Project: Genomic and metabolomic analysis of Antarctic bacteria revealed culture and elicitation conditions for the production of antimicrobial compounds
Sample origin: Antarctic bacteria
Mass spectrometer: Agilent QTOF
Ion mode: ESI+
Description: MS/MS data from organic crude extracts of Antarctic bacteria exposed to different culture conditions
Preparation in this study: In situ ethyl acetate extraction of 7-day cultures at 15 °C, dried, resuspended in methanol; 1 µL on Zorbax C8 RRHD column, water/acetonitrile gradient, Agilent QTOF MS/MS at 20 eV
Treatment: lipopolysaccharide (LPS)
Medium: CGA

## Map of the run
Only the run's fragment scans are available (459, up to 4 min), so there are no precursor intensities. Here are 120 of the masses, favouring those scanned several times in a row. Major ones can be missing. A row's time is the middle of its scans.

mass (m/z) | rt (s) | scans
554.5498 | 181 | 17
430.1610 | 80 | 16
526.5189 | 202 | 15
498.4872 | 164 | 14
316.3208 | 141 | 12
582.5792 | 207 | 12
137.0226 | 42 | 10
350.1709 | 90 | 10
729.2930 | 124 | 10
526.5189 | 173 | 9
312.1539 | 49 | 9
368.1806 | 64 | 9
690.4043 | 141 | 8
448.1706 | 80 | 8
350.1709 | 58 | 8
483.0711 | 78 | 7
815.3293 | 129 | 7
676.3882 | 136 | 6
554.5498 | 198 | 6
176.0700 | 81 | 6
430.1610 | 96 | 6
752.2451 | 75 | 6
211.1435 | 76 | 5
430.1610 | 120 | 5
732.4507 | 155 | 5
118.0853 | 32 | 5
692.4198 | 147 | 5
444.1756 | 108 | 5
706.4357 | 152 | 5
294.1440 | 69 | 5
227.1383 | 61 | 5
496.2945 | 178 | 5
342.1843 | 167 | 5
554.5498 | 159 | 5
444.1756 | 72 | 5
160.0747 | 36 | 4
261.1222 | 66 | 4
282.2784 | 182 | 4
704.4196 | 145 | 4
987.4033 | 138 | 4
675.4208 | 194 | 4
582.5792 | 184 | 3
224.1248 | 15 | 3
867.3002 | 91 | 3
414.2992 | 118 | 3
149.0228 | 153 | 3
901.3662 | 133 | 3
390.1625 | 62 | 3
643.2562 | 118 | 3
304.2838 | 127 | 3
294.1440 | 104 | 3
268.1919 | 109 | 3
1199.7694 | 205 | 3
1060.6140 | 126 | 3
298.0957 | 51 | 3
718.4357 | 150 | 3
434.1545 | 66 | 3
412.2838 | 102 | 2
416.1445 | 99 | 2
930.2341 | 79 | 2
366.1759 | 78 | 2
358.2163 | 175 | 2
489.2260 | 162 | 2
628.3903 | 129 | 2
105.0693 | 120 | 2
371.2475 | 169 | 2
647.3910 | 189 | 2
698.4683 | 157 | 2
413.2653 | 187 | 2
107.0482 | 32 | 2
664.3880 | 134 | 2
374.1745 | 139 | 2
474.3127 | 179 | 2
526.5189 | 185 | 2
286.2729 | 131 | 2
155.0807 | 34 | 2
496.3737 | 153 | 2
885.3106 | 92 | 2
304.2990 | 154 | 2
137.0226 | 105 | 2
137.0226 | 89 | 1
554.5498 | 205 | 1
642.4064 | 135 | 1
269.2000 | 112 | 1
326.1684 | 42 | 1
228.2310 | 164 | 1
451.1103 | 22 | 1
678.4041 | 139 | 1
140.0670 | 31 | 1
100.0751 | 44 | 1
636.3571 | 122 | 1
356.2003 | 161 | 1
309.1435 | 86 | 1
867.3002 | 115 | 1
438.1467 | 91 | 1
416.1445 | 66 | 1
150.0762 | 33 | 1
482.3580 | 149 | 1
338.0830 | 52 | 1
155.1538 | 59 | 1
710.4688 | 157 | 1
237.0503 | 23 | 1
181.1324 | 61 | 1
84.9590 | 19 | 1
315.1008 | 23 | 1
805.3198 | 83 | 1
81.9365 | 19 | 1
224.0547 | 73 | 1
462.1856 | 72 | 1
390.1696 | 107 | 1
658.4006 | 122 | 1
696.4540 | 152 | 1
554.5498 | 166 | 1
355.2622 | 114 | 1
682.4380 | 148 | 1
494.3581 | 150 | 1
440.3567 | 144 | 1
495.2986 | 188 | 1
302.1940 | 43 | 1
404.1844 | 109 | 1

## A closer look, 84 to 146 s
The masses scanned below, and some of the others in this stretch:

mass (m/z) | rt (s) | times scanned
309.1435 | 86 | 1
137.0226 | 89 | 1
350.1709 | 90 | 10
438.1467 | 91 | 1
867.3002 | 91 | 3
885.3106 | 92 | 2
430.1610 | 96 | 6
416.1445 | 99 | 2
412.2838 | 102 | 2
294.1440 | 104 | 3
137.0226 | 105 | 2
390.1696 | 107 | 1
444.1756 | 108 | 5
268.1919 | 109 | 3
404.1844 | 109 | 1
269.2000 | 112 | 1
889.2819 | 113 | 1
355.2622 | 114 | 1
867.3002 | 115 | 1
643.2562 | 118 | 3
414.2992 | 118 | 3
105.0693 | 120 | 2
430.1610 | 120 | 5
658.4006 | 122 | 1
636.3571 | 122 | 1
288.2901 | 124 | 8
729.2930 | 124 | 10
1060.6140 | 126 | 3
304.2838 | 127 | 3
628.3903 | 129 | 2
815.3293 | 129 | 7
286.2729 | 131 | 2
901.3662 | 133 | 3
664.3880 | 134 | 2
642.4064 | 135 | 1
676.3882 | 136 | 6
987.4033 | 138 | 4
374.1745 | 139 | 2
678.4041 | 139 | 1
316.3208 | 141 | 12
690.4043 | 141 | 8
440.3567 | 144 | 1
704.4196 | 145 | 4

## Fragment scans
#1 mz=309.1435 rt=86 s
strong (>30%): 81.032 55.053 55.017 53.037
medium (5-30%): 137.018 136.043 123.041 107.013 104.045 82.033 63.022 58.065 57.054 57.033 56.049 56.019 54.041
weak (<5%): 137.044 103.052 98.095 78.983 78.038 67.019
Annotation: Low-mass fragments fit 58.065 C3H8N+, 57.033 C3H5O+, 56.049 C3H6N+, 55.053 C4H7+, 55.017 C3H3O+. Tentative formulas, best first: C15H21N2O5+ 0.37. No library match.

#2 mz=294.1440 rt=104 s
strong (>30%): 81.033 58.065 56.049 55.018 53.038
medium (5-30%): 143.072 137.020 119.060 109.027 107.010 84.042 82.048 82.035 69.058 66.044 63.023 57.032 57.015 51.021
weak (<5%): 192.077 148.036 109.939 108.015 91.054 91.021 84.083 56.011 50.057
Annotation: Low-mass fragments fit 58.065 C3H8N+, 57.032 C3H5O+, 56.049 C3H6N+, 55.018 C3H3O+. Tentative formulas, best first: C14H20N3O4+ 0.42. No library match.

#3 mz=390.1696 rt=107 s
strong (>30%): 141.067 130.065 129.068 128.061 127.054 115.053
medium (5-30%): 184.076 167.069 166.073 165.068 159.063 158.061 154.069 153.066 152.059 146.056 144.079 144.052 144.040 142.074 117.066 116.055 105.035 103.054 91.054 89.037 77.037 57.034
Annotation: Low-mass fragments fit 130.065 C9H8N+, 127.054 C10H7+, 91.054 C7H7+, 57.034 C3H5O+. No formula scored well. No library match.

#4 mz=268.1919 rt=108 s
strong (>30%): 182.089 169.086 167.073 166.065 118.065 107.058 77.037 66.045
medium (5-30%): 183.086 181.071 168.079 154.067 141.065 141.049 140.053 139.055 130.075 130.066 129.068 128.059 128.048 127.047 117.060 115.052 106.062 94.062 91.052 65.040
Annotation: Best ion formula, uncertain: C15H26NO3+. This scan alone may not settle the call.

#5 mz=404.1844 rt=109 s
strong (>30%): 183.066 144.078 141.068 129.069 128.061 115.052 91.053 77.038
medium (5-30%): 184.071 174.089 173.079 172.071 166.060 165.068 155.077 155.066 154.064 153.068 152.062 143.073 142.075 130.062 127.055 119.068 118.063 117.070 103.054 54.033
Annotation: Low-mass fragments fit 127.055 C10H7+, 117.070 C9H9+, 103.054 C8H7+, 54.033 C3H4N+. No formula scored well. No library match.

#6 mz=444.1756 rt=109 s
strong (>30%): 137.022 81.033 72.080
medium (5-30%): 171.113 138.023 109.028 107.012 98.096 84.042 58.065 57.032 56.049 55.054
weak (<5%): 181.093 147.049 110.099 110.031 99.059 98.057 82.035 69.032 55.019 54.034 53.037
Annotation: Best ion formula, uncertain: C22H26N3O7+. Estimated probability 0.71.
Peak formulas, by exact mass:
  55.054 C4H7+
  56.049 C3H6N+
  58.065 C3H8N+
  72.080 C4H10N+
  81.033 C5H5O+
  84.042 C4H6NO+
  98.096 C6H12N+
  109.028 C6H5O2+
  171.113 C8H15N2O2+
Chance of each structure for C22H25N3O7 [M+H]+:
  Photobactin, CC1OC(c2cccc(O)c2O)=NC1C(=O)NCCCCNC(=O)c1cccc(O)c1O (53%)
  not listed (47%)

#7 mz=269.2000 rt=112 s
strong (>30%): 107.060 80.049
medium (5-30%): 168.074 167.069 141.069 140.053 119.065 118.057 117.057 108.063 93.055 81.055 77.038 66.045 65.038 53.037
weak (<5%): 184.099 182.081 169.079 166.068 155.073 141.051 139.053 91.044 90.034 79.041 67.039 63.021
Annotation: Likely 6PPD, CC(C)CC(C)Nc1ccc(Nc2ccccc2)cc1 (C18H24N2, [M+H]+). Estimated probability 0.88. Likely class: Organonitrogen compounds.
Peak formulas, by exact mass:
  53.037 C4H5+
  65.038 C5H5+
  77.038 C6H5+ phenyl
  80.049 C5H6N+
  107.060 C6H7N2+
  139.053 C11H7+
  141.069 C11H9+
Chance of each structure for C18H24N2 [M+H]+:
  6PPD, CC(C)CC(C)Nc1ccc(Nc2ccccc2)cc1 (88%)
  4-N-hexan-2-yl-1-N-phenylbenzene-1,4-diamine, CCCCC(C)Nc1ccc(Nc2ccccc2)cc1 (4%)
  not listed (8%)

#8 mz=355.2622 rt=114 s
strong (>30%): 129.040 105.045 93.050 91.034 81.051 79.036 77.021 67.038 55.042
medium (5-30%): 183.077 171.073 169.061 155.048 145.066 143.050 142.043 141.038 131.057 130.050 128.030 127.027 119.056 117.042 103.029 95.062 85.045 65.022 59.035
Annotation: Best ion formula, uncertain: C24H35O2+. This ion alone may not settle the call. Much of the strong signal is not assigned to this ion.

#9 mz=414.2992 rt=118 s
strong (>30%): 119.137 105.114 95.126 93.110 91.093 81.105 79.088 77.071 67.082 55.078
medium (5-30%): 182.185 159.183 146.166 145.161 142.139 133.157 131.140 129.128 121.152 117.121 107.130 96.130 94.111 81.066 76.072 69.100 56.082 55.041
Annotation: The ion is C26H40NO3+. This scan alone may not settle the call. Much of the strong signal is not assigned to this ion.

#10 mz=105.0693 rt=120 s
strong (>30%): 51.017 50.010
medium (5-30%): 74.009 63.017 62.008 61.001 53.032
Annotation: The ion is C8H9+. Much of the strong signal is not assigned to this ion.

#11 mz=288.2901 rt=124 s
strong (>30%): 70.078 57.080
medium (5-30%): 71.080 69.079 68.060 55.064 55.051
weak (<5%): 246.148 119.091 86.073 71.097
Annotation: The ion is C17H38NO2+. This scan alone may not settle the call. Much of the strong signal is not assigned to this ion.

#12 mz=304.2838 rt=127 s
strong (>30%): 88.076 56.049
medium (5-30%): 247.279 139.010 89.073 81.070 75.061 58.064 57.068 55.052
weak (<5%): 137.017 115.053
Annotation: Ion C17H38NO3+, likely [M+H]+ of C17H37NO3; structure open. Estimated probability 0.75.
Peak formulas, by exact mass:
  56.049 C3H6N+
  57.068 C4H9+
  58.064 C3H8N+
  81.070 C6H9+
  88.076 C4H10NO+
Chance of each structure for C17H37NO3 [M+H]+:
  N,N-bis(2-hydroxyethyl)tridecan-1-amine oxide, CCCCCCCCCCCCC[N+]([O-])(CCO)CCO (12%)
  CCCCCCCCCCCC[N+]([O-])(CCO)CCCO (in silico) (3%)
  not listed (85%)

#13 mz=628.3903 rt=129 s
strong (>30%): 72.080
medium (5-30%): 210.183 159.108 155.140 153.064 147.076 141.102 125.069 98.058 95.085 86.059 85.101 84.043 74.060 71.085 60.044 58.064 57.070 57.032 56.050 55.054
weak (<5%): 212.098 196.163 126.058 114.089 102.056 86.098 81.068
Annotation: Low-mass fragments fit 86.059 C4H8NO+, 85.101 C6H13+, 74.060 C3H8NO+, 72.080 C4H10N+, 71.085 C5H11+, 60.044 C2H6NO+, 58.064 C3H8N+, 57.070 C4H9+, 57.032 C3H5O+, 56.050 C3H6N+, 55.054 C4H7+. No formula scored well. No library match.

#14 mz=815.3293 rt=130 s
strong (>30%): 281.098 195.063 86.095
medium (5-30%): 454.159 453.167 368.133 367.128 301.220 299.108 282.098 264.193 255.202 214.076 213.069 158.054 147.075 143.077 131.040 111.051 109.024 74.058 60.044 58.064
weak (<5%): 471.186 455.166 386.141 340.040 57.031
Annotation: Low-mass fragments fit 86.095 C5H12N+, 60.044 C2H6NO+, 58.064 C3H8N+. No formula scored well. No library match.

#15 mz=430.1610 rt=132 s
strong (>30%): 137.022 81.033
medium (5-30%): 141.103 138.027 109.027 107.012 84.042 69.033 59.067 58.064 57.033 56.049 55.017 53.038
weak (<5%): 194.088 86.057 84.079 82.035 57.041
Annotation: Low-mass fragments fit 141.103 C7H13N2O+, 58.064 C3H8N+, 57.033 C3H5O+, 56.049 C3H6N+, 55.017 C3H3O+. Tentative formulas, best first: C21H24N3O7+ 0.10. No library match.

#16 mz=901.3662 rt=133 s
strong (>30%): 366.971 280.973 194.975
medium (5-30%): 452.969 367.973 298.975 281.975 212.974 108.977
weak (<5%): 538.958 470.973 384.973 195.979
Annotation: Likely CC(O)CC(=O)OC(C)CC(=O)OC(C)CC(=O)OC(C)CC(=O)OC(C)CC(=O)OC(C)CC(=O)OC(C)CC(=O)OC(C)CC(=O)OC(C)CC(=O)OC(C)CC(=O)O (C40H62O21, [M+Na]+). Estimated probability 0.72. Likely class: Carboxylic acids and derivatives. This scan alone may not settle the call.
Chance of each structure for C40H62O21 [M+Na]+:
  CC(O)CC(=O)OC(C)CC(=O)OC(C)CC(=O)OC(C)CC(=O)OC(C)CC(=O)OC(C)CC(=O)OC(C)CC(=O)OC(C)CC(=O)OC(C)CC(=O)OC(C)CC(=O)O (72%)
  not listed (28%)

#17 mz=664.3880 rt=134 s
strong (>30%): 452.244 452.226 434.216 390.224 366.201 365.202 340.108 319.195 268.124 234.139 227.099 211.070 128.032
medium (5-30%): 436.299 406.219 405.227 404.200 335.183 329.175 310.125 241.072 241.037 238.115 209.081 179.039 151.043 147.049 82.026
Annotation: Best ion formula, uncertain: C31H55N5NaO9+. This ion alone may not settle the call. Estimated probability 0.81.
Peak formulas, by exact mass:
  82.026 C2H5NNaO+
  128.032 C3H7NNaO3+

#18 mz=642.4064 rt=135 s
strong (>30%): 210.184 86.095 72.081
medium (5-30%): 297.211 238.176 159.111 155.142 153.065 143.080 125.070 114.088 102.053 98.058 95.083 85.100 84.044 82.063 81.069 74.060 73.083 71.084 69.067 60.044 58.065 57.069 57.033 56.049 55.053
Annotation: Best ion formula, uncertain: C31H56N5O9+. Estimated probability 0.82.
Peak formulas, by exact mass:
  55.053 C4H7+
  56.049 C3H6N+
  57.033 C3H5O+
  57.069 C4H9+
  58.065 C3H8N+
  60.044 C2H6NO+
  71.084 C5H11+
  72.081 C4H10N+
  74.060 C3H8NO+
  81.069 C6H9+
  84.044 C4H6NO+
  85.100 C6H13+
  86.095 C5H12N+
  125.070 C6H9N2O+
  153.065 C7H9N2O2+
  155.142 C10H19O+
  159.111 C7H15N2O2+
  210.184 C13H24NO+
  238.176 C9H24N3O4+
  297.211 C11H29N4O5+

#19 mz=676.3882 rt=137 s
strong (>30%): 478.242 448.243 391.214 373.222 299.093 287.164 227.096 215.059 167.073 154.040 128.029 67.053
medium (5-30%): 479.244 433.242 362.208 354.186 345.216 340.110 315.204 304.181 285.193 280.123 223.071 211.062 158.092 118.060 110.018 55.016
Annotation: Ion C32H55N5NaO9+, likely [M+Na]+ of C32H55N5O9; structure open. This ion alone may not settle the call. Estimated probability 0.70.
Peak formulas, by exact mass:
  55.016 CH4NaO+
  118.060 C3H8N3O2+
  158.092 C6H12N3O2+
  227.096 C5H15N4O6+
  287.164 C18H23O3+

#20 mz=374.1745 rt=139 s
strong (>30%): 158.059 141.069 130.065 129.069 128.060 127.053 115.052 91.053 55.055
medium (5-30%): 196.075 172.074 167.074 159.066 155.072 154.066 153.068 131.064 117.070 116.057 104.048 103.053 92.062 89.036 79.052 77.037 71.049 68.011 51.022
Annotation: Low-mass fragments fit 117.070 C9H9+, 68.011 C3H2NO+, 55.055 C4H7+. No formula scored well. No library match.

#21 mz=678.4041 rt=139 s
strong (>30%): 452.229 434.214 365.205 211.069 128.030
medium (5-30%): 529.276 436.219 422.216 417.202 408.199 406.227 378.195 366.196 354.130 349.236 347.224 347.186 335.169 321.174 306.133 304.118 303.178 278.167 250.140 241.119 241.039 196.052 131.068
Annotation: Ion C32H57N5NaO9+, likely [M+Na]+ of C32H57N5O9; structure open. This ion alone may not settle the call. Estimated probability 0.84.
Peak formulas, by exact mass:
  278.167 C18H20N3+
  417.202 C20H30N2NaO6+
  529.276 C28H42NaO8+

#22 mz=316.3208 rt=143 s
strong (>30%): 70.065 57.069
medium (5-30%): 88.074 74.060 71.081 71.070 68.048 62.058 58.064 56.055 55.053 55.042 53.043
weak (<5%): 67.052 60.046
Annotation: Tentatively 2-[2-hydroxyethyl(pentadecyl)amino]ethanol, CCCCCCCCCCCCCCCN(CCO)CCO or a related isomer (C19H41NO2, [M+H]+). Estimated probability 0.54.
Peak formulas, by exact mass:
  55.053 C4H7+
  57.069 C4H9+
  58.064 C3H8N+
  68.048 C4H6N+
  70.065 C4H8N+
  74.060 C3H8NO+
  88.074 C4H10NO+

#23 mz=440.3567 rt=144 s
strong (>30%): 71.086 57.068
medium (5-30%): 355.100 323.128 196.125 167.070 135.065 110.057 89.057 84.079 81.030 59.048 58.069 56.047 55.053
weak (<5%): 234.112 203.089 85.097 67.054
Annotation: Ion C22H50NO7+, likely [M+NH4]+ of C22H46O7; structure open. Estimated probability 0.80. Likely class: Organooxygen compounds.
Peak formulas, by exact mass:
  55.053 C4H7+
  57.068 C4H9+
  59.048 C3H7O+
  67.054 C5H7+
  71.086 C5H11+
  135.065 C5H11O4+
  167.070 C9H11O3+
Chance of each structure for C22H46O7 [M+NH4]+:
  CCCCCCCCCCOCCOCCOCCOCCOCCOCCO (50%)
  not listed (50%)

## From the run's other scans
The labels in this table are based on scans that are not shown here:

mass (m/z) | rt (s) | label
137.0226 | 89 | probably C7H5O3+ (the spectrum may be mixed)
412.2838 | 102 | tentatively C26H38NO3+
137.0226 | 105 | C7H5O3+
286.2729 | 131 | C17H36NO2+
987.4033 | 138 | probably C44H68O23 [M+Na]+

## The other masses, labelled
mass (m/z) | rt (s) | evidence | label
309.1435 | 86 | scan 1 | unknown
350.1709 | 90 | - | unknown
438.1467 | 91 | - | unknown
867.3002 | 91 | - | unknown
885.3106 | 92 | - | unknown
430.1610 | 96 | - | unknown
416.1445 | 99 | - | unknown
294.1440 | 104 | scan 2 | unknown
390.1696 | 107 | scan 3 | unknown
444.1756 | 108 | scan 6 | tentatively C22H26N3O7+
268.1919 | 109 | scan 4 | tentatively C15H26NO3+
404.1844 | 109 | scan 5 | unknown
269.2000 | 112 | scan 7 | likely 6PPD, C18H24N2 [M+H]+, usually a lab contaminant
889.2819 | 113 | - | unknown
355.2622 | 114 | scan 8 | tentatively C24H35O2+ (the spectrum may be mixed)
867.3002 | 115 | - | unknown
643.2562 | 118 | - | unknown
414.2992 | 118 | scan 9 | probably C26H40NO3+ (the spectrum may be mixed)
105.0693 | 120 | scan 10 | probably C8H9+ (the spectrum may be mixed)
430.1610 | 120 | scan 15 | unknown
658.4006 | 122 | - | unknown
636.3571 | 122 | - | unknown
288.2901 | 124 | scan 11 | probably C17H38NO2+ (the spectrum may be mixed)
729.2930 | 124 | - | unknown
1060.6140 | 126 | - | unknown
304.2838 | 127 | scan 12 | probably C17H37NO3 [M+H]+
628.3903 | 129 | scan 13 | unknown
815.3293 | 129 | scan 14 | unknown
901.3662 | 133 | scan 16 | likely CC(O)CC(=O)OC(C)CC(=O)OC(C)CC(=O)OC(C)CC(=O)OC(C)CC(=O)OC(C)CC(=O)OC(C)CC(=O)OC(C)CC(=O)OC(C)CC(=O)OC(C)CC(=O)O, C40H62O21 [M+Na]+
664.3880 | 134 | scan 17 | tentatively C31H55N5NaO9+
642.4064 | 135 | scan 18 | tentatively C31H56N5O9+
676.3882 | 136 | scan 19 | probably C32H55N5O9 [M+Na]+
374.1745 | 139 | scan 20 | unknown
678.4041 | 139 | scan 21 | probably C32H57N5O9 [M+Na]+
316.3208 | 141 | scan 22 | tentatively 2-[2-hydroxyethyl(pentadecyl)amino]ethanol or an isomer, C19H41NO2 [M+H]+, usually a lab contaminant
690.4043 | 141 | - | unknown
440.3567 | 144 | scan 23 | probably C22H46O7 [M+NH4]+
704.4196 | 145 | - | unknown